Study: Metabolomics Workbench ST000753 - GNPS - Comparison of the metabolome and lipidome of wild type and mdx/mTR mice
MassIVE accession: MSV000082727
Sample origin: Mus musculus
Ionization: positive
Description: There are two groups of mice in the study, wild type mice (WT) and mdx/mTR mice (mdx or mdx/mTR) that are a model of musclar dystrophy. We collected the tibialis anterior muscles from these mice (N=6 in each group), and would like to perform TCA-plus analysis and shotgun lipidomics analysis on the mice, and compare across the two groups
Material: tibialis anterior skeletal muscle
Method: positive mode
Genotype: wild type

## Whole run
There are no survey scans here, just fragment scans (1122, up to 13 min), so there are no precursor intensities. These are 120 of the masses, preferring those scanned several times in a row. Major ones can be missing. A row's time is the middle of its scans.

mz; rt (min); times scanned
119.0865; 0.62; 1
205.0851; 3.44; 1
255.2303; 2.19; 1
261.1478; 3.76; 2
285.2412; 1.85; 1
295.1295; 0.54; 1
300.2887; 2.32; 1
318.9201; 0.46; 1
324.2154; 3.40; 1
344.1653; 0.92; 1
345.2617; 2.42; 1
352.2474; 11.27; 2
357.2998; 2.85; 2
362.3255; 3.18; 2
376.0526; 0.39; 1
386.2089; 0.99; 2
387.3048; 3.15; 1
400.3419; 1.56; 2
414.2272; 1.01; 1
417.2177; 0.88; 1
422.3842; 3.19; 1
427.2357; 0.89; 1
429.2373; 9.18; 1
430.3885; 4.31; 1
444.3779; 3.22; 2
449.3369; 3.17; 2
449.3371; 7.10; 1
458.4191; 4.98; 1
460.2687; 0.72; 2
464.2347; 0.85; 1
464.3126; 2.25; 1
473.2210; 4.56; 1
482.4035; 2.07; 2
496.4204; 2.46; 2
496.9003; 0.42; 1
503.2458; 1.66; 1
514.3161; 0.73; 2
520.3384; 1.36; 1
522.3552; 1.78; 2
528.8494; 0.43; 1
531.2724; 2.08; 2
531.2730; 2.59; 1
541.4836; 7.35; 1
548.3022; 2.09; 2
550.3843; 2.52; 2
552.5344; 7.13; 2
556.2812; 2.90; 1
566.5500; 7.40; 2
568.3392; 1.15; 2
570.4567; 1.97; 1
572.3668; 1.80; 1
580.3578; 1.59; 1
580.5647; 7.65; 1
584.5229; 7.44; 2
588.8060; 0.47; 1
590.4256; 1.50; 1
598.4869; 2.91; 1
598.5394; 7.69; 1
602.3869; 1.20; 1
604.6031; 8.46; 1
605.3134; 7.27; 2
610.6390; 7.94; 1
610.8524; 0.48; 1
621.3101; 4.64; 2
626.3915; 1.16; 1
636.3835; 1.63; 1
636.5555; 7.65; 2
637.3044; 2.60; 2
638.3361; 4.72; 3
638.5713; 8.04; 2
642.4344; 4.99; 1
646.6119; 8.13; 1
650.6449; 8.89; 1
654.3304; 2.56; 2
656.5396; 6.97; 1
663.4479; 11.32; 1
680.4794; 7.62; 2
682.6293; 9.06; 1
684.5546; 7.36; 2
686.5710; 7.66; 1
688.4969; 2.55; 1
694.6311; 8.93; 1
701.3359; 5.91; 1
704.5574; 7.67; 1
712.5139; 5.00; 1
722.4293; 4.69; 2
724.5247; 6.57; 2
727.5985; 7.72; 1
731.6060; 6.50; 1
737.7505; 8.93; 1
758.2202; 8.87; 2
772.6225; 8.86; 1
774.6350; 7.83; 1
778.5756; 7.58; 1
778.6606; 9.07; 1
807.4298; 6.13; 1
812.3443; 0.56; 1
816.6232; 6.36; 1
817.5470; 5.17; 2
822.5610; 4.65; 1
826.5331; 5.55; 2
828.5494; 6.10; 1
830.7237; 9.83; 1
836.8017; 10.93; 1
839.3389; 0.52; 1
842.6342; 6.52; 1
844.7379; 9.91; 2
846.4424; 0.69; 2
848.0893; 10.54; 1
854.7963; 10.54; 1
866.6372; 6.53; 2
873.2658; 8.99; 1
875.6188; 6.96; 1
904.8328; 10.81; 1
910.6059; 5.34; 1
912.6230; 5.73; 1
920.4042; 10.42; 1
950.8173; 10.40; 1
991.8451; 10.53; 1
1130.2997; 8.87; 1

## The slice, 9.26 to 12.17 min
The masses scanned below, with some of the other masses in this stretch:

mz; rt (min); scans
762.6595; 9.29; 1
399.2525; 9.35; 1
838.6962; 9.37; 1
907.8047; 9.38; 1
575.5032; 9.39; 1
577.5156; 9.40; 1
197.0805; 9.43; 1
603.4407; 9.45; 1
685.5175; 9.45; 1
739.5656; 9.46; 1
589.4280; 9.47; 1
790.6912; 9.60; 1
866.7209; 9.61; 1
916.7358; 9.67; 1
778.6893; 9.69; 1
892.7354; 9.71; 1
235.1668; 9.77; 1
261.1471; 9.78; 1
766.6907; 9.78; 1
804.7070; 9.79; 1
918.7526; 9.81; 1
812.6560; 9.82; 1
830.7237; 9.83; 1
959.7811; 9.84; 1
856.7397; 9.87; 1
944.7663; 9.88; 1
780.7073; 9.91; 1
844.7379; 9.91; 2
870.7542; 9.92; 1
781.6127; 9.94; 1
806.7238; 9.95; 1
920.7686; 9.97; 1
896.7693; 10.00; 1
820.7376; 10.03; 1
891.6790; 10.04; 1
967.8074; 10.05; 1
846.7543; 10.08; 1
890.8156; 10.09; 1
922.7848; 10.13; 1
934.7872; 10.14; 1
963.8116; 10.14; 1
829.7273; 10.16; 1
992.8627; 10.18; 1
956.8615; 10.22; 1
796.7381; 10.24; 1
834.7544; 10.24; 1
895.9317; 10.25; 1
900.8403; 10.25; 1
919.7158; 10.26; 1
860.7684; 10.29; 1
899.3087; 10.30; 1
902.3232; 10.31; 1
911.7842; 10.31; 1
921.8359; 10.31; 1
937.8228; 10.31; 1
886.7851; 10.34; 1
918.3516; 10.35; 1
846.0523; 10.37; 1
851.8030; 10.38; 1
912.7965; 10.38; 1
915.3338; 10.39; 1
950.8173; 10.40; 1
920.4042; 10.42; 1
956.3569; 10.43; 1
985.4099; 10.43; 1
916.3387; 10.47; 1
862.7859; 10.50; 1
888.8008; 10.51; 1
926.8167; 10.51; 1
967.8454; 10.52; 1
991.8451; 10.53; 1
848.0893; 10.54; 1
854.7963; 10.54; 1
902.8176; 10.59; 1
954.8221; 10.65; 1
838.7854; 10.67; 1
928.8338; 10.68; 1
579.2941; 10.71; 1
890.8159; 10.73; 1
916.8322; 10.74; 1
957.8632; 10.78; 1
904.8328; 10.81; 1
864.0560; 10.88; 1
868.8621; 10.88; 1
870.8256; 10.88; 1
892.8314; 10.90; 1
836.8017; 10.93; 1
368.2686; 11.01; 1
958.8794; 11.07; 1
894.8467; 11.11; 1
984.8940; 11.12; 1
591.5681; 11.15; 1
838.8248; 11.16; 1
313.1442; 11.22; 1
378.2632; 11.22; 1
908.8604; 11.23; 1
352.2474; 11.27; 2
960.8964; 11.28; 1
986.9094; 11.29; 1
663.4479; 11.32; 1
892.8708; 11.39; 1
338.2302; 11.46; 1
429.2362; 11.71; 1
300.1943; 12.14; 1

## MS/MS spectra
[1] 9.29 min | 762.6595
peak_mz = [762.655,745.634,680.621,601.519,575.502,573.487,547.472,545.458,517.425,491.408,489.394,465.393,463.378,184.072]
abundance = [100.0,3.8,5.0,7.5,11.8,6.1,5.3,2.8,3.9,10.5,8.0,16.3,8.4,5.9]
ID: Level 4: C47H88NO6+.
Peaks:
  463.378 C29H51O4+
  465.393 C29H53O4+
  489.394 C31H53O4+
  491.408 C31H55O4+
  517.425 C33H57O4+
  545.458 C35H61O4+
  547.472 C35H63O4+
  573.487 C37H65O4+ loss of C10H23NO2
  575.502 C37H67O4+ loss of C10H21NO2
  601.519 C39H69O4+ loss of C8H19NO2
  680.621 C42H82NO5+ loss of C5H6O
  745.634 C47H85O6+ loss of NH3
  762.655 C47H88NO6+ (precursor)

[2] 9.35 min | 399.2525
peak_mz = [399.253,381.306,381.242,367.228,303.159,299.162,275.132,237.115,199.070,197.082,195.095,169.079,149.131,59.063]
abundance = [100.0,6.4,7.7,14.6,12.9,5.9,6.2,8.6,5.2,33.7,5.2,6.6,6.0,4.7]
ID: Ion formula probably C25H35O4+. A better scan would help confirm this.

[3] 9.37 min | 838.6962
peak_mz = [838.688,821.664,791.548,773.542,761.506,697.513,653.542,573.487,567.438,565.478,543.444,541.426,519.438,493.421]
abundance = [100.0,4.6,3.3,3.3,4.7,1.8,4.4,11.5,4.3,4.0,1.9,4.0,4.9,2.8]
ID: Ion formula probably C53H92NO6+. This spectrum alone may not be enough to confirm it.
Peaks:
  519.438 C33H59O4+
  541.426 C35H57O4+
  567.438 C37H59O4+
  573.487 C37H65O4+
  821.664 C53H89O6+ loss of NH3
  838.688 C53H92NO6+ (precursor)

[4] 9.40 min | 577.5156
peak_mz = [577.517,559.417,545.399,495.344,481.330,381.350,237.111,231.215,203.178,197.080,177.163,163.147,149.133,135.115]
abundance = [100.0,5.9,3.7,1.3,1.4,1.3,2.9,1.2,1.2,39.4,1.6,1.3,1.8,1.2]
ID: Ion formula probably C37H69O4+. This spectrum alone may not be enough to confirm it.
Peaks:
  149.133 C11H17+
  197.080 C10H13O4+
  577.517 C37H69O4+ (precursor)

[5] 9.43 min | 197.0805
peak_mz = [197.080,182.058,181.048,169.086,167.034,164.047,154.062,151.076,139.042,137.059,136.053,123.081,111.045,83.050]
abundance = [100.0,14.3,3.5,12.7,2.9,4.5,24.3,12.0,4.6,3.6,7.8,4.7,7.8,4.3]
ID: Composition C10H13O4+; not identified further.
Peaks:
  83.050 C5H7O+ loss of C5H6O3
  111.045 C6H7O2+ loss of C4H6O2
  123.081 C8H11O+ loss of C2H2O3
  151.076 C9H11O2+ loss of CH2O2
  154.062 C8H10O3+•
  164.047 C9H8O3+•
  167.034 C8H7O4+ loss of C2H6
  169.086 C9H13O3+ loss of CO
  181.048 C9H9O4+ loss of CH4
  182.058 C9H10O4+•
  197.080 C10H13O4+ (precursor)

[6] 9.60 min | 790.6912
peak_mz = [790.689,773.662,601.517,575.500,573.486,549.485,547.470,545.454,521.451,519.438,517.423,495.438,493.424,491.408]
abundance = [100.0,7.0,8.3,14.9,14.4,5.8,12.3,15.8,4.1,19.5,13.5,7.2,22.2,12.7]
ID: Level 3: TG 46:3 | C49H88O6 | [M+NH4]+.
Peaks:
  491.408 C31H55O4+
  493.424 C31H57O4+
  495.438 C31H59O4+
  517.423 C33H57O4+
  519.438 C33H59O4+
  545.454 C35H61O4+
  547.470 C35H63O4+
  549.485 C35H65O4+
  573.486 C37H65O4+
  575.500 C37H67O4+
  601.517 C39H69O4+ loss of C10H23NO2
  773.662 C49H89O6+ loss of NH3
  790.689 C49H92NO6+ (precursor)

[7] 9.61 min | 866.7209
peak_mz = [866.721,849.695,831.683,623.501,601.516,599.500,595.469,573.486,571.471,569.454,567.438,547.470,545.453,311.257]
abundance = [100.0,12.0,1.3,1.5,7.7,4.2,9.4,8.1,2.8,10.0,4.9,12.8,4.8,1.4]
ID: triacylglycerol; TG 52:7; C55H92O6; [M+NH4]+. Only the total of carbons and double bonds is known.
Peaks:
  311.257 C19H35O3+
  545.453 C35H61O4+
  547.470 C35H63O4+
  567.438 C37H59O4+
  569.454 C37H61O4+
  571.471 C37H63O4+
  573.486 C37H65O4+
  595.469 C39H63O4+
  599.500 C39H67O4+
  601.516 C39H69O4+
  623.501 C41H67O4+
  831.683 C55H91O5+ loss of H2O + NH3
  849.695 C55H93O6+ loss of NH3
  866.721 C55H96NO6+ (precursor)

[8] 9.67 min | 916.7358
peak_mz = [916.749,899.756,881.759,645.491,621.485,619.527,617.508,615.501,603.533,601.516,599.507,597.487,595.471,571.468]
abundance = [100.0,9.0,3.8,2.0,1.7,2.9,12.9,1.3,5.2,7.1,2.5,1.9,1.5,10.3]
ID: Level 3: TG 56:10 | C59H94O6 | [M+NH4]+. Sum composition; the individual chains are not resolved.
Peaks:
  571.468 C37H63O4+
  595.471 C39H63O4+
  597.487 C39H65O4+
  601.516 C39H69O4+
  603.533 C39H71O4+
  619.527 C39H71O5+
  621.485 C41H65O4+

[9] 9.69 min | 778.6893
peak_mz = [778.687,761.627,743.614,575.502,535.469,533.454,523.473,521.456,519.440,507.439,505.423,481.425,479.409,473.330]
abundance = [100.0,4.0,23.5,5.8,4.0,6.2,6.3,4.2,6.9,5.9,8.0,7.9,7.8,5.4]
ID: Lipid: TG 45:2 (C48H88O6, [M+NH4]+). Sum composition; the individual chains are not resolved.
Peaks:
  479.409 C30H55O4+
  481.425 C30H57O4+
  505.423 C32H57O4+
  507.439 C32H59O4+
  519.440 C33H59O4+
  521.456 C33H61O4+
  523.473 C33H63O4+
  533.454 C34H61O4+
  535.469 C34H63O4+
  575.502 C37H67O4+
  778.687 C48H92NO6+ (precursor)

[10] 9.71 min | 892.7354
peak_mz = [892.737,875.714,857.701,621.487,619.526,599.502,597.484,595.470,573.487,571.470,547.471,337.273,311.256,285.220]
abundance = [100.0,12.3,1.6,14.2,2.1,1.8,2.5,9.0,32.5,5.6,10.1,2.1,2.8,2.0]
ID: Lipid: TG 54:8 (C57H94O6, [M+NH4]+).
Peaks:
  285.220 C20H29O+
  311.256 C19H35O3+
  337.273 C21H37O3+
  547.471 C35H63O4+
  571.470 C37H63O4+
  573.487 C37H65O4+
  595.470 C39H63O4+
  597.484 C39H65O4+
  599.502 C39H67O4+
  619.526 C39H71O5+
  621.487 C41H65O4+
  857.701 C57H93O5+ loss of H2O + NH3
  875.714 C57H95O6+ loss of NH3
  892.737 C57H98NO6+ (precursor)

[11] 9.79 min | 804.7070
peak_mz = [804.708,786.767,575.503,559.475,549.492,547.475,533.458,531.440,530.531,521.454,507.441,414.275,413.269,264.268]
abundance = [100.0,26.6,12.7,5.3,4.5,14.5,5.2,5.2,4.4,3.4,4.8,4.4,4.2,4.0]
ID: [M+NH4]+ of TG 47:3, C50H90O6 (rule-based lipid annotation). Only the total of carbons and double bonds is known.
Peaks:
  264.268 C18H34N+
  413.269 C26H37O4+
  414.275 C26H38O4+•
  507.441 C32H59O4+
  521.454 C33H61O4+
  530.531 C36H68NO+
  531.440 C34H59O4+
  533.458 C34H61O4+
  575.503 C37H67O4+
  804.708 C50H94NO6+ (precursor)

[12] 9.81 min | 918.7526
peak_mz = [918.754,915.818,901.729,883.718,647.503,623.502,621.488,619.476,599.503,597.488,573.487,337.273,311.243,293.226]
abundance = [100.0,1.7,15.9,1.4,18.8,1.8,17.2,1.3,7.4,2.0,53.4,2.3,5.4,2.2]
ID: Level 3: TG 56:9 | C59H96O6 | [M+NH4]+. Only the total of carbons and double bonds is known.
Peaks:
  293.226 C22H29+
  337.273 C21H37O3+
  573.487 C37H65O4+
  599.503 C39H67O4+
  621.488 C41H65O4+
  647.503 C43H67O4+
  901.729 C59H97O6+ loss of NH3
  918.754 C59H100NO6+ (precursor)

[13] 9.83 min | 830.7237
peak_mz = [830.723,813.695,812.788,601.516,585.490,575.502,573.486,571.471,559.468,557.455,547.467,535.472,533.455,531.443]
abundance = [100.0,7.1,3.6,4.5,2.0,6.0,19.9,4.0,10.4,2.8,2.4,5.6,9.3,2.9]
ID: Lipid: TG 49:4 (C52H92O6, [M+NH4]+). Sum composition; the individual chains are not resolved.
Peaks:
  531.443 C34H59O4+
  533.455 C34H61O4+
  535.472 C34H63O4+
  557.455 C36H61O4+
  559.468 C36H63O4+
  571.471 C37H63O4+
  573.486 C37H65O4+
  575.502 C37H67O4+
  585.490 C38H65O4+
  601.516 C39H69O4+
  813.695 C52H93O6+ loss of NH3
  830.723 C52H96NO6+ (precursor)

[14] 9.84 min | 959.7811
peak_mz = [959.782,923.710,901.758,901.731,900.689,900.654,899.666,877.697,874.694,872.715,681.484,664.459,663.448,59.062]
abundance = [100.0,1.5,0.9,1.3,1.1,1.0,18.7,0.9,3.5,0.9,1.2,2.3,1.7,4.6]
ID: Composition C61H103N2O6+; not identified further. Another ion of the same compound would help confirm this.

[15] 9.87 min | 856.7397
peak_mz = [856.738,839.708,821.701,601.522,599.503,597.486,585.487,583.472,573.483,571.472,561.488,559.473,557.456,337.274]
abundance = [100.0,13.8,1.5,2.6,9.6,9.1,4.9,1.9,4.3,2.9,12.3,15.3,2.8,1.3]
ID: Lipid: TG 51:5 (C54H94O6, [M+NH4]+). Only the total of carbons and double bonds is known.
Peaks:
  337.274 C21H37O3+
  557.456 C36H61O4+
  559.473 C36H63O4+
  561.488 C36H65O4+
  571.472 C37H63O4+
  573.483 C37H65O4+
  583.472 C38H63O4+
  585.487 C38H65O4+
  597.486 C39H65O4+
  599.503 C39H67O4+
  601.522 C39H69O4+
  821.701 C54H93O5+ loss of H2O + NH3
  839.708 C54H95O6+ loss of NH3
  856.738 C54H98NO6+ (precursor)

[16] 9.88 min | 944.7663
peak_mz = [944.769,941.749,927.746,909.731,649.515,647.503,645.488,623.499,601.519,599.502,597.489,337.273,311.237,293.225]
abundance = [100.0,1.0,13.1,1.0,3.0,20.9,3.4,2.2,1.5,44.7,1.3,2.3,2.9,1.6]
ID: triacylglycerol; TG 58:10; C61H98O6; [M+NH4]+.
Peaks:
  311.237 C22H31O+
  337.273 C21H37O3+
  599.502 C39H67O4+
  623.499 C41H67O4+
  645.488 C43H65O4+
  647.503 C43H67O4+
  649.515 C43H69O4+
  927.746 C61H99O6+ loss of NH3
  944.769 C61H102NO6+ (precursor)

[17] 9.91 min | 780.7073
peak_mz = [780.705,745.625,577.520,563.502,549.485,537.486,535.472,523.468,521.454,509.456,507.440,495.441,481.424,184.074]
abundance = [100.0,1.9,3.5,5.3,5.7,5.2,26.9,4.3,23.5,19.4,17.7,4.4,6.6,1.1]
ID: [M+NH4]+ of TG 45:1, C48H90O6 (rule-based lipid annotation).
Peaks:
  481.424 C30H57O4+
  495.441 C31H59O4+
  507.440 C32H59O4+
  509.456 C32H61O4+
  521.454 C33H61O4+
  523.468 C33H63O4+
  535.472 C34H63O4+
  537.486 C34H65O4+
  549.485 C35H65O4+
  563.502 C36H67O4+
  577.520 C37H69O4+
  780.705 C48H94NO6+ (precursor)

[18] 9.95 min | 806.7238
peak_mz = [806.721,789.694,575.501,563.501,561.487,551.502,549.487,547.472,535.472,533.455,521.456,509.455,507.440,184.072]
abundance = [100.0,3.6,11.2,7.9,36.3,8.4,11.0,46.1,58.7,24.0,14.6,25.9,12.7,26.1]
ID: Level 3: TG 47:2 | C50H92O6 | [M+NH4]+. Only the total of carbons and double bonds is known.
Peaks:
  507.440 C32H59O4+
  509.455 C32H61O4+
  521.456 C33H61O4+
  533.455 C34H61O4+
  535.472 C34H63O4+
  547.472 C35H63O4+
  549.487 C35H65O4+
  551.502 C35H67O4+
  561.487 C36H65O4+
  563.501 C36H67O4+
  575.501 C37H67O4+
  789.694 C50H93O6+ loss of NH3
  806.721 C50H96NO6+ (precursor)

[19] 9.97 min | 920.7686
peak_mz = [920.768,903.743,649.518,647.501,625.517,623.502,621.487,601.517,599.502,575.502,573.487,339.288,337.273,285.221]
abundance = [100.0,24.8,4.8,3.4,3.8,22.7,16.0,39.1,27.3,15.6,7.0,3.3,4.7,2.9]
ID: Level 3: TG 56:8 | C59H98O6 | [M+NH4]+.
Peaks:
  285.221 C20H29O+
  337.273 C21H37O3+
  339.288 C21H39O3+
  573.487 C37H65O4+
  575.502 C37H67O4+
  599.502 C39H67O4+
  601.517 C39H69O4+
  621.487 C41H65O4+
  623.502 C41H67O4+
  625.517 C41H69O4+
  647.501 C43H67O4+
  649.518 C43H69O4+
  903.743 C59H99O6+ loss of NH3
  920.768 C59H102NO6+ (precursor)

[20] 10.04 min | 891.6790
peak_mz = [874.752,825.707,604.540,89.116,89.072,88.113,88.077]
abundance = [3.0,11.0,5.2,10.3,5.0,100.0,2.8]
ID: Ion formula probably C55H96KO6+. Another ion of the same compound would help confirm this.

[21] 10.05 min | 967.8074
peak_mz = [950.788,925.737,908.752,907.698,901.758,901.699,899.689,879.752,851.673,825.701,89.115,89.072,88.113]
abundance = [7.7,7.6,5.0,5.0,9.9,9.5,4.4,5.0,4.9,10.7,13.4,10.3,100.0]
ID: Fragments with one fitting formula: 89.072 C3H9N2O+, 88.113 C5H14N+. Formula: undetermined. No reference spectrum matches.

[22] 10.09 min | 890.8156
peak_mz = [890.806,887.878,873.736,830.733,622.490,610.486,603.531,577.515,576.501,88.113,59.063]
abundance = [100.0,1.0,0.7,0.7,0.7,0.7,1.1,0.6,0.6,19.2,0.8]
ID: Ion formula probably C56H108NO6+. Class: Glycerolipids.
Peaks:
  603.531 C39H71O4+
  890.806 C56H108NO6+ (precursor)

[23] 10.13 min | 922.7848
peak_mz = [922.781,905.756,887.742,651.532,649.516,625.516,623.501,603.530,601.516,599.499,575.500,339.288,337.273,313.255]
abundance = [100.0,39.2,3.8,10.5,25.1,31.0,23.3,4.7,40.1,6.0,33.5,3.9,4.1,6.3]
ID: triacylglycerol; TG 56:7; C59H100O6; [M+NH4]+.
Peaks:
  337.273 C21H37O3+
  339.288 C21H39O3+
  575.500 C37H67O4+
  601.516 C39H69O4+
  623.501 C41H67O4+
  625.516 C41H69O4+
  649.516 C43H69O4+
  651.532 C43H71O4+
  887.742 C59H99O5+ loss of H2O + NH3
  905.756 C59H101O6+ loss of NH3
  922.781 C59H104NO6+ (precursor)

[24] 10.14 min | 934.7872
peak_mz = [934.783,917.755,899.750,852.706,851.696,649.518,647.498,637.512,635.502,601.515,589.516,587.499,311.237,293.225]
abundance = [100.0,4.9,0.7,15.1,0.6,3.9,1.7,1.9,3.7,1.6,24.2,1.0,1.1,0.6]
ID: Composition C60H104NO6+; not identified further. Class: Glycerolipids.
Peaks:
  311.237 C22H31O+
  587.499 C38H67O4+
  589.516 C38H69O4+
  601.515 C39H69O4+
  635.502 C42H67O4+
  649.518 C43H69O4+
  852.706 C54H94NO6+ loss of C6H10
  917.755 C60H101O6+ loss of NH3
  934.783 C60H104NO6+ (precursor)

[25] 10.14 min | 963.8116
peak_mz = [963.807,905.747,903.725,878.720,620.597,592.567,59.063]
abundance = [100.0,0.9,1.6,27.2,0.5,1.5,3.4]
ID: Composition C61H107N2O6+; not identified further. Another ion of the same compound would help confirm this.
Peaks:
  592.567 C38H74NO3+
  878.720 C56H96NO6+ loss of C5H11N
  963.807 C61H107N2O6+ (precursor)

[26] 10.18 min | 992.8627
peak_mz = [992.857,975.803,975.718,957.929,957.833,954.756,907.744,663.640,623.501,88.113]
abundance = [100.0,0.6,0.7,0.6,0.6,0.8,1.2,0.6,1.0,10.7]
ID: Ion formula probably C64H114NO6+.
Peaks:
  623.501 C41H67O4+
  663.640 C47H83O+
  992.857 C64H114NO6+ (precursor)

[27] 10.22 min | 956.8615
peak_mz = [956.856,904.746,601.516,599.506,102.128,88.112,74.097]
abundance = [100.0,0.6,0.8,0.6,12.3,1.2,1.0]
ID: Ion formula probably C61H114NO6+.
Peaks:
  599.506 C39H67O4+
  601.516 C39H69O4+
  956.856 C61H114NO6+ (precursor)

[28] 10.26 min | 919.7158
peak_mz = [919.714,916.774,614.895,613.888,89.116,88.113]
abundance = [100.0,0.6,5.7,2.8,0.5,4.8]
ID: Ion formula probably C57H100KO6+. Another ion of the same compound would help confirm this.

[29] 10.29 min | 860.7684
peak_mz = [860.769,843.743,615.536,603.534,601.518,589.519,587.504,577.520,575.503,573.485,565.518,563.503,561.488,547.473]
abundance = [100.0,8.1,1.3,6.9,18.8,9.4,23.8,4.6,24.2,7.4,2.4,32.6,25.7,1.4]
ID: Level 3: TG 51:3 | C54H98O6 | [M+NH4]+.
Peaks:
  547.473 C35H63O4+
  561.488 C36H65O4+
  563.503 C36H67O4+
  565.518 C36H69O4+
  573.485 C37H65O4+
  575.503 C37H67O4+
  577.520 C37H69O4+
  587.504 C38H67O4+
  589.519 C38H69O4+
  601.518 C39H69O4+
  603.534 C39H71O4+
  843.743 C54H99O6+ loss of NH3
  860.769 C54H102NO6+ (precursor)

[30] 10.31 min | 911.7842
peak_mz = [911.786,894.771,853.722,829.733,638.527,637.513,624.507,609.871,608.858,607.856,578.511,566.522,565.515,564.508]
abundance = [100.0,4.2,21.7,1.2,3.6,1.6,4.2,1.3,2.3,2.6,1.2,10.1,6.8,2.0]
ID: Ion formula probably C58H104NO6+.

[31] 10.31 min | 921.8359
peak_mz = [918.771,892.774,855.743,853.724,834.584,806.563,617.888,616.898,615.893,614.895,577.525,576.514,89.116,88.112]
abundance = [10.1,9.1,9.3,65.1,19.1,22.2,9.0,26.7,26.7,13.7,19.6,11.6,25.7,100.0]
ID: Fragments with one fitting formula: 88.112 C5H14N+. Formula: undetermined. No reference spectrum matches.

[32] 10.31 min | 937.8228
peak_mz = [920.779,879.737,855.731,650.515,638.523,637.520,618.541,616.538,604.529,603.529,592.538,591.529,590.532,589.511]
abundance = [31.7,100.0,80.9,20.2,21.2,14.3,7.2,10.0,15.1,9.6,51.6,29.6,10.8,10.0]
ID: Ion formula probably C59H110NaO6+.
Peaks:
  591.529 C36H72NaO4+
  603.529 C37H72NaO4+
  638.523 C40H71NaO4+•
  879.737 C55H100NaO6+ loss of C4H10

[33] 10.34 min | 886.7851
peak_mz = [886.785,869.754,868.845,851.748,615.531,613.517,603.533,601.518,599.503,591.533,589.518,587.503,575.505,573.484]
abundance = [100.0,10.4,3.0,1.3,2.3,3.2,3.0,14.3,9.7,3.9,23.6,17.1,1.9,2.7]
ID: Level 3: TG 53:4 | C56H100O6 | [M+NH4]+. Only the total of carbons and double bonds is known.
Peaks:
  573.484 C37H65O4+
  575.505 C37H67O4+
  587.503 C38H67O4+
  589.518 C38H69O4+
  591.533 C38H71O4+
  599.503 C39H67O4+
  601.518 C39H69O4+
  603.533 C39H71O4+
  613.517 C40H69O4+
  615.531 C40H71O4+
  851.748 C56H99O5+ loss of H2O + NH3
  869.754 C56H101O6+ loss of NH3
  886.785 C56H104NO6+ (precursor)

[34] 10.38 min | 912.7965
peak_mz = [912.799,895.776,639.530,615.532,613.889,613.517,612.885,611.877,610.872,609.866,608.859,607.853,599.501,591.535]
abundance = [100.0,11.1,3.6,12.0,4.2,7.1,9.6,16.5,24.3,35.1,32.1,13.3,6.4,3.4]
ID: [M+NH4]+ of TG 55:5, C58H102O6 (rule-based lipid annotation).
Peaks:
  591.535 C38H71O4+
  599.501 C39H67O4+
  613.517 C40H69O4+
  615.532 C40H71O4+
  639.530 C42H71O4+
  895.776 C58H103O6+ loss of NH3
  912.799 C58H106NO6+ (precursor)

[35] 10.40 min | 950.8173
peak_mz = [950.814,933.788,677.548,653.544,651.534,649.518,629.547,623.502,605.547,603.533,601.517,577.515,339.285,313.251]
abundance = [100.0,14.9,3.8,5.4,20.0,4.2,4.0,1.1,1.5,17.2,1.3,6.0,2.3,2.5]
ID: Lipid: TG 58:7 (C61H104O6, [M+NH4]+). Sum composition; the individual chains are not resolved.
Peaks:
  313.251 C22H33O+
  577.515 C37H69O4+
  601.517 C39H69O4+
  603.533 C39H71O4+
  605.547 C39H73O4+
  623.502 C41H67O4+
  629.547 C41H73O4+
  649.518 C43H69O4+
  651.534 C43H71O4+
  677.548 C45H73O4+
  933.788 C61H105O6+ loss of NH3
  950.814 C61H108NO6+ (precursor)

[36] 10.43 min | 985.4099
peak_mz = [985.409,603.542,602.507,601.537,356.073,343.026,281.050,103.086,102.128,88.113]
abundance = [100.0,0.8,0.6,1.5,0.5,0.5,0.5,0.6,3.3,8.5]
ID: Fragments with one fitting formula: 103.086 C4H11N2O+, 102.128 C6H16N+. Formula: undetermined. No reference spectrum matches.

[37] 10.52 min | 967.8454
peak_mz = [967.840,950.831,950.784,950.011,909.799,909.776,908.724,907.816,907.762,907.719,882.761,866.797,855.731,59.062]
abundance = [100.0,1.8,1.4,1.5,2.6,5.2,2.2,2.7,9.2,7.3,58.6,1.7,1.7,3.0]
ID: Ion formula probably C61H111N2O6+. Another ion of the same compound would help confirm this.
Peaks:
  907.762 C58H101NO6+•
  907.816 C59H107N2O4+ loss of C2H4O2
  909.799 C58H105N2O5+ loss of C3H6O
  967.840 C61H111N2O6+ (precursor)

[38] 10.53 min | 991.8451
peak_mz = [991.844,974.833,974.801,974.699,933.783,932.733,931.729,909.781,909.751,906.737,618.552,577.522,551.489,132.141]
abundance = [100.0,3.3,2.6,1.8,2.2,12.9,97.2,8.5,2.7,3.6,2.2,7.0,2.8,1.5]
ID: Ion formula probably C63H111N2O6+. Another ion of the same compound would help confirm this.

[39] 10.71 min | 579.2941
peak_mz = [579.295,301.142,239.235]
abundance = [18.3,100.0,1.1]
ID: Ion formula probably C32H44NaO8+.

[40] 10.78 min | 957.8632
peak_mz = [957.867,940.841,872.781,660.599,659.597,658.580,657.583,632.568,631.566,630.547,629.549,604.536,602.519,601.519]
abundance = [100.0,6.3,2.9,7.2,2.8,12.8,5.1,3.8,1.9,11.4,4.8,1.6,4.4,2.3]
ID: Formula: undetermined. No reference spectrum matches. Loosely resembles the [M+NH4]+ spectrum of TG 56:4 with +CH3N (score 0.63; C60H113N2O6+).

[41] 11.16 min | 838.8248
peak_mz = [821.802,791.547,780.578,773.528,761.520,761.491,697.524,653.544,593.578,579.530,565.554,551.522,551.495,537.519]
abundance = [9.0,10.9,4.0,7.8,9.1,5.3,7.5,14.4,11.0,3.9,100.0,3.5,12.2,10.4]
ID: Formula: undetermined. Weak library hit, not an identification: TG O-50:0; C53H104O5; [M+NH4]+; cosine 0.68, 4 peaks.

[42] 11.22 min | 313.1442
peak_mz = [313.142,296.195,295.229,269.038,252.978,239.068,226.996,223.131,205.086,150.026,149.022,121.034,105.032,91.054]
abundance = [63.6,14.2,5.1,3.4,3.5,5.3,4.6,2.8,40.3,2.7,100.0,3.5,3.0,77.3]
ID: Likely Benzyl butyl phthalate, CCCCOC(=O)c1ccccc1C(=O)OCc1ccccc1 or a close isomer (C19H20O4, [M+H]+). Class: Benzene and substituted derivatives.
Chance of each structure for C19H20O4 [M+H]+:
  Benzyl butyl phthalate, CCCCOC(=O)c1ccccc1C(=O)OCc1ccccc1 (0.43)
  something else (0.57)
Peaks:
  91.054 C7H7+
  149.022 C8H5O3+ loss of C11H16O
  205.086 C12H13O3+ loss of C7H8O
  313.142 C19H21O4+ (precursor)

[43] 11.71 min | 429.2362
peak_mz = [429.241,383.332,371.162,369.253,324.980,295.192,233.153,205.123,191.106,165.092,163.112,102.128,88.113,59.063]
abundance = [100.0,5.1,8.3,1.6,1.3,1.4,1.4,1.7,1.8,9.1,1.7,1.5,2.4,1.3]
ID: Fragments with one fitting formula: 165.092 C10H13O2+, 163.112 C11H15O+, 102.128 C6H16N+, 88.113 C5H14N+. Formula: undetermined. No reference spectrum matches.

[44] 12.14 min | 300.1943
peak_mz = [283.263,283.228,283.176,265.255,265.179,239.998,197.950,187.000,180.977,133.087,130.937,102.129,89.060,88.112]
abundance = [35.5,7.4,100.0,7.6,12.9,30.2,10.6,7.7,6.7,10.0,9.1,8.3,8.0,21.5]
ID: Fragments with one fitting formula: 102.129 C6H16N+, 89.060 C4H9O2+, 88.112 C5H14N+. Formula: undetermined. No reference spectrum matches.

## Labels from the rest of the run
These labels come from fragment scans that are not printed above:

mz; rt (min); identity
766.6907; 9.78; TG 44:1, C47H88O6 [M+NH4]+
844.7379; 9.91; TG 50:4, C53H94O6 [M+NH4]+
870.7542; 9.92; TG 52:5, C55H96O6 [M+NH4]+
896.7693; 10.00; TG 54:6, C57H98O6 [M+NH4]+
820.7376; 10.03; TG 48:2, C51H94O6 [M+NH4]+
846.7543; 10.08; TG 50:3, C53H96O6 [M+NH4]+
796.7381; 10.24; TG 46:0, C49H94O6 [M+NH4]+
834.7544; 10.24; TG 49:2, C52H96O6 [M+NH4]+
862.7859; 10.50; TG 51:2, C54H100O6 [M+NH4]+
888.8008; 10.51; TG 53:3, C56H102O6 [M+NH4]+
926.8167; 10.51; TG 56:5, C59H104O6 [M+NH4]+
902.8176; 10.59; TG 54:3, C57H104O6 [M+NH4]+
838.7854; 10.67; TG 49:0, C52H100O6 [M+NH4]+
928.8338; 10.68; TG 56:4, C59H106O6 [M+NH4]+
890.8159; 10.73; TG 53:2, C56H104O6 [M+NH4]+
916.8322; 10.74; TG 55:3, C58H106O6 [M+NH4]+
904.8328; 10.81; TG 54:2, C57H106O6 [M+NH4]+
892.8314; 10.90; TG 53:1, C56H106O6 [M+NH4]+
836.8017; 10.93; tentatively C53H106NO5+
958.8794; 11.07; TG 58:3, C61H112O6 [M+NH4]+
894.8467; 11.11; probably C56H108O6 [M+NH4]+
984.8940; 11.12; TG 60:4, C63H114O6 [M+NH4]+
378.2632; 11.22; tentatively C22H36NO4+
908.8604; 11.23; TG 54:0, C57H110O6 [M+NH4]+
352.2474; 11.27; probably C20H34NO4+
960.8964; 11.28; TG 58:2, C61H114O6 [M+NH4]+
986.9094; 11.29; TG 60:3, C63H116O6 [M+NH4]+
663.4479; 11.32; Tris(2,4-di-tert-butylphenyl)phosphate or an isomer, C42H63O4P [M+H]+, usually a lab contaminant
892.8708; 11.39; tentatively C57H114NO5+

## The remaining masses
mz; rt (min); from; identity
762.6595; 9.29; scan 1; C47H88NO6+
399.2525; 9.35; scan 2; tentatively C25H35O4+
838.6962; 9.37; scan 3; tentatively C53H92NO6+
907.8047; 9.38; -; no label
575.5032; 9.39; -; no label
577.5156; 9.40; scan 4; tentatively C37H69O4+
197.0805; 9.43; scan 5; C10H13O4+
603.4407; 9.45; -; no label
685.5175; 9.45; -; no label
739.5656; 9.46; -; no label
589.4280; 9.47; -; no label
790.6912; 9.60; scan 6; TG 46:3, C49H88O6 [M+NH4]+
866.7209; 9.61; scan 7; TG 52:7, C55H92O6 [M+NH4]+
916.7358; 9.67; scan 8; TG 56:10, C59H94O6 [M+NH4]+
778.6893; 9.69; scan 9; TG 45:2, C48H88O6 [M+NH4]+
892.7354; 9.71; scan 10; TG 54:8, C57H94O6 [M+NH4]+
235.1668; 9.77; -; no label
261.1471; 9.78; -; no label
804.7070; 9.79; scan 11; TG 47:3, C50H90O6 [M+NH4]+
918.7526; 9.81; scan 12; TG 56:9, C59H96O6 [M+NH4]+
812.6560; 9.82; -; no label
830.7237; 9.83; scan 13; TG 49:4, C52H92O6 [M+NH4]+
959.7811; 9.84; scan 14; probably C61H103N2O6+
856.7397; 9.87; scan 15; TG 51:5, C54H94O6 [M+NH4]+
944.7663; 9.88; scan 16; TG 58:10, C61H98O6 [M+NH4]+
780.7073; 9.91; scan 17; TG 45:1, C48H90O6 [M+NH4]+
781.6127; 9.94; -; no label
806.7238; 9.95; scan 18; TG 47:2, C50H92O6 [M+NH4]+
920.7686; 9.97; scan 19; TG 56:8, C59H98O6 [M+NH4]+
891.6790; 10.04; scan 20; tentatively C55H96KO6+
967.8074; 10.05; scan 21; no label
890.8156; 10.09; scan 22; tentatively C56H108NO6+
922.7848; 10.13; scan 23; TG 56:7, C59H100O6 [M+NH4]+
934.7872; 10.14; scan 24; C60H104NO6+
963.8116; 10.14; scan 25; probably C61H107N2O6+
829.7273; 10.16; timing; probably [M+H]+ of the molecule that gives 846.7543 (TG 50:3)
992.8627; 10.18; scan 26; tentatively C64H114NO6+
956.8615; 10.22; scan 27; tentatively C61H114NO6+
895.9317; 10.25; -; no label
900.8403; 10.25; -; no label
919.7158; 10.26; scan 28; tentatively C57H100KO6+
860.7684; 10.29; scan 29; TG 51:3, C54H98O6 [M+NH4]+
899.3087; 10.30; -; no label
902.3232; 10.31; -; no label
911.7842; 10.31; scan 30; perhaps an isotope peak of C58H104NO6+
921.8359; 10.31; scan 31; no label
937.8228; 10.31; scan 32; tentatively C59H110NaO6+
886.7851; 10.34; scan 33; TG 53:4, C56H100O6 [M+NH4]+
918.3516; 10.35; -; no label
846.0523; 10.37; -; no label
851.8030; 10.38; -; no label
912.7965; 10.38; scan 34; TG 55:5, C58H102O6 [M+NH4]+
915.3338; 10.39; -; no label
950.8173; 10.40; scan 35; TG 58:7, C61H104O6 [M+NH4]+
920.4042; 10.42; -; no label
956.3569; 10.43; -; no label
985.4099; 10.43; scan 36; no label
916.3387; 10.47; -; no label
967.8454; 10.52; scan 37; tentatively C61H111N2O6+
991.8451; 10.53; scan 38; tentatively C63H111N2O6+
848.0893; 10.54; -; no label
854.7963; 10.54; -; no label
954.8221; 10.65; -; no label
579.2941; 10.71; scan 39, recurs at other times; tentatively C32H44NaO8+ (perhaps background, or a peak's tail)
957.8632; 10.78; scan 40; no label
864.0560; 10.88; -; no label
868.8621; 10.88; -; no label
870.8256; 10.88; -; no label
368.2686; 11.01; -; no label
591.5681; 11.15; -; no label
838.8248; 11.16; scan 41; no label
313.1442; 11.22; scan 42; likely Benzyl butyl phthalate or an isomer, C19H20O4 [M+H]+, usually a lab contaminant
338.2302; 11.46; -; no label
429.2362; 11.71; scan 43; no label
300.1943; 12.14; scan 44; no label

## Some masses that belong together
- At 10.08 min, 2 masses probably come from one molecule, TG 50:3 (C53H96O6): 846.7543 [M+NH4]+ and 829.7273 [M+H]+.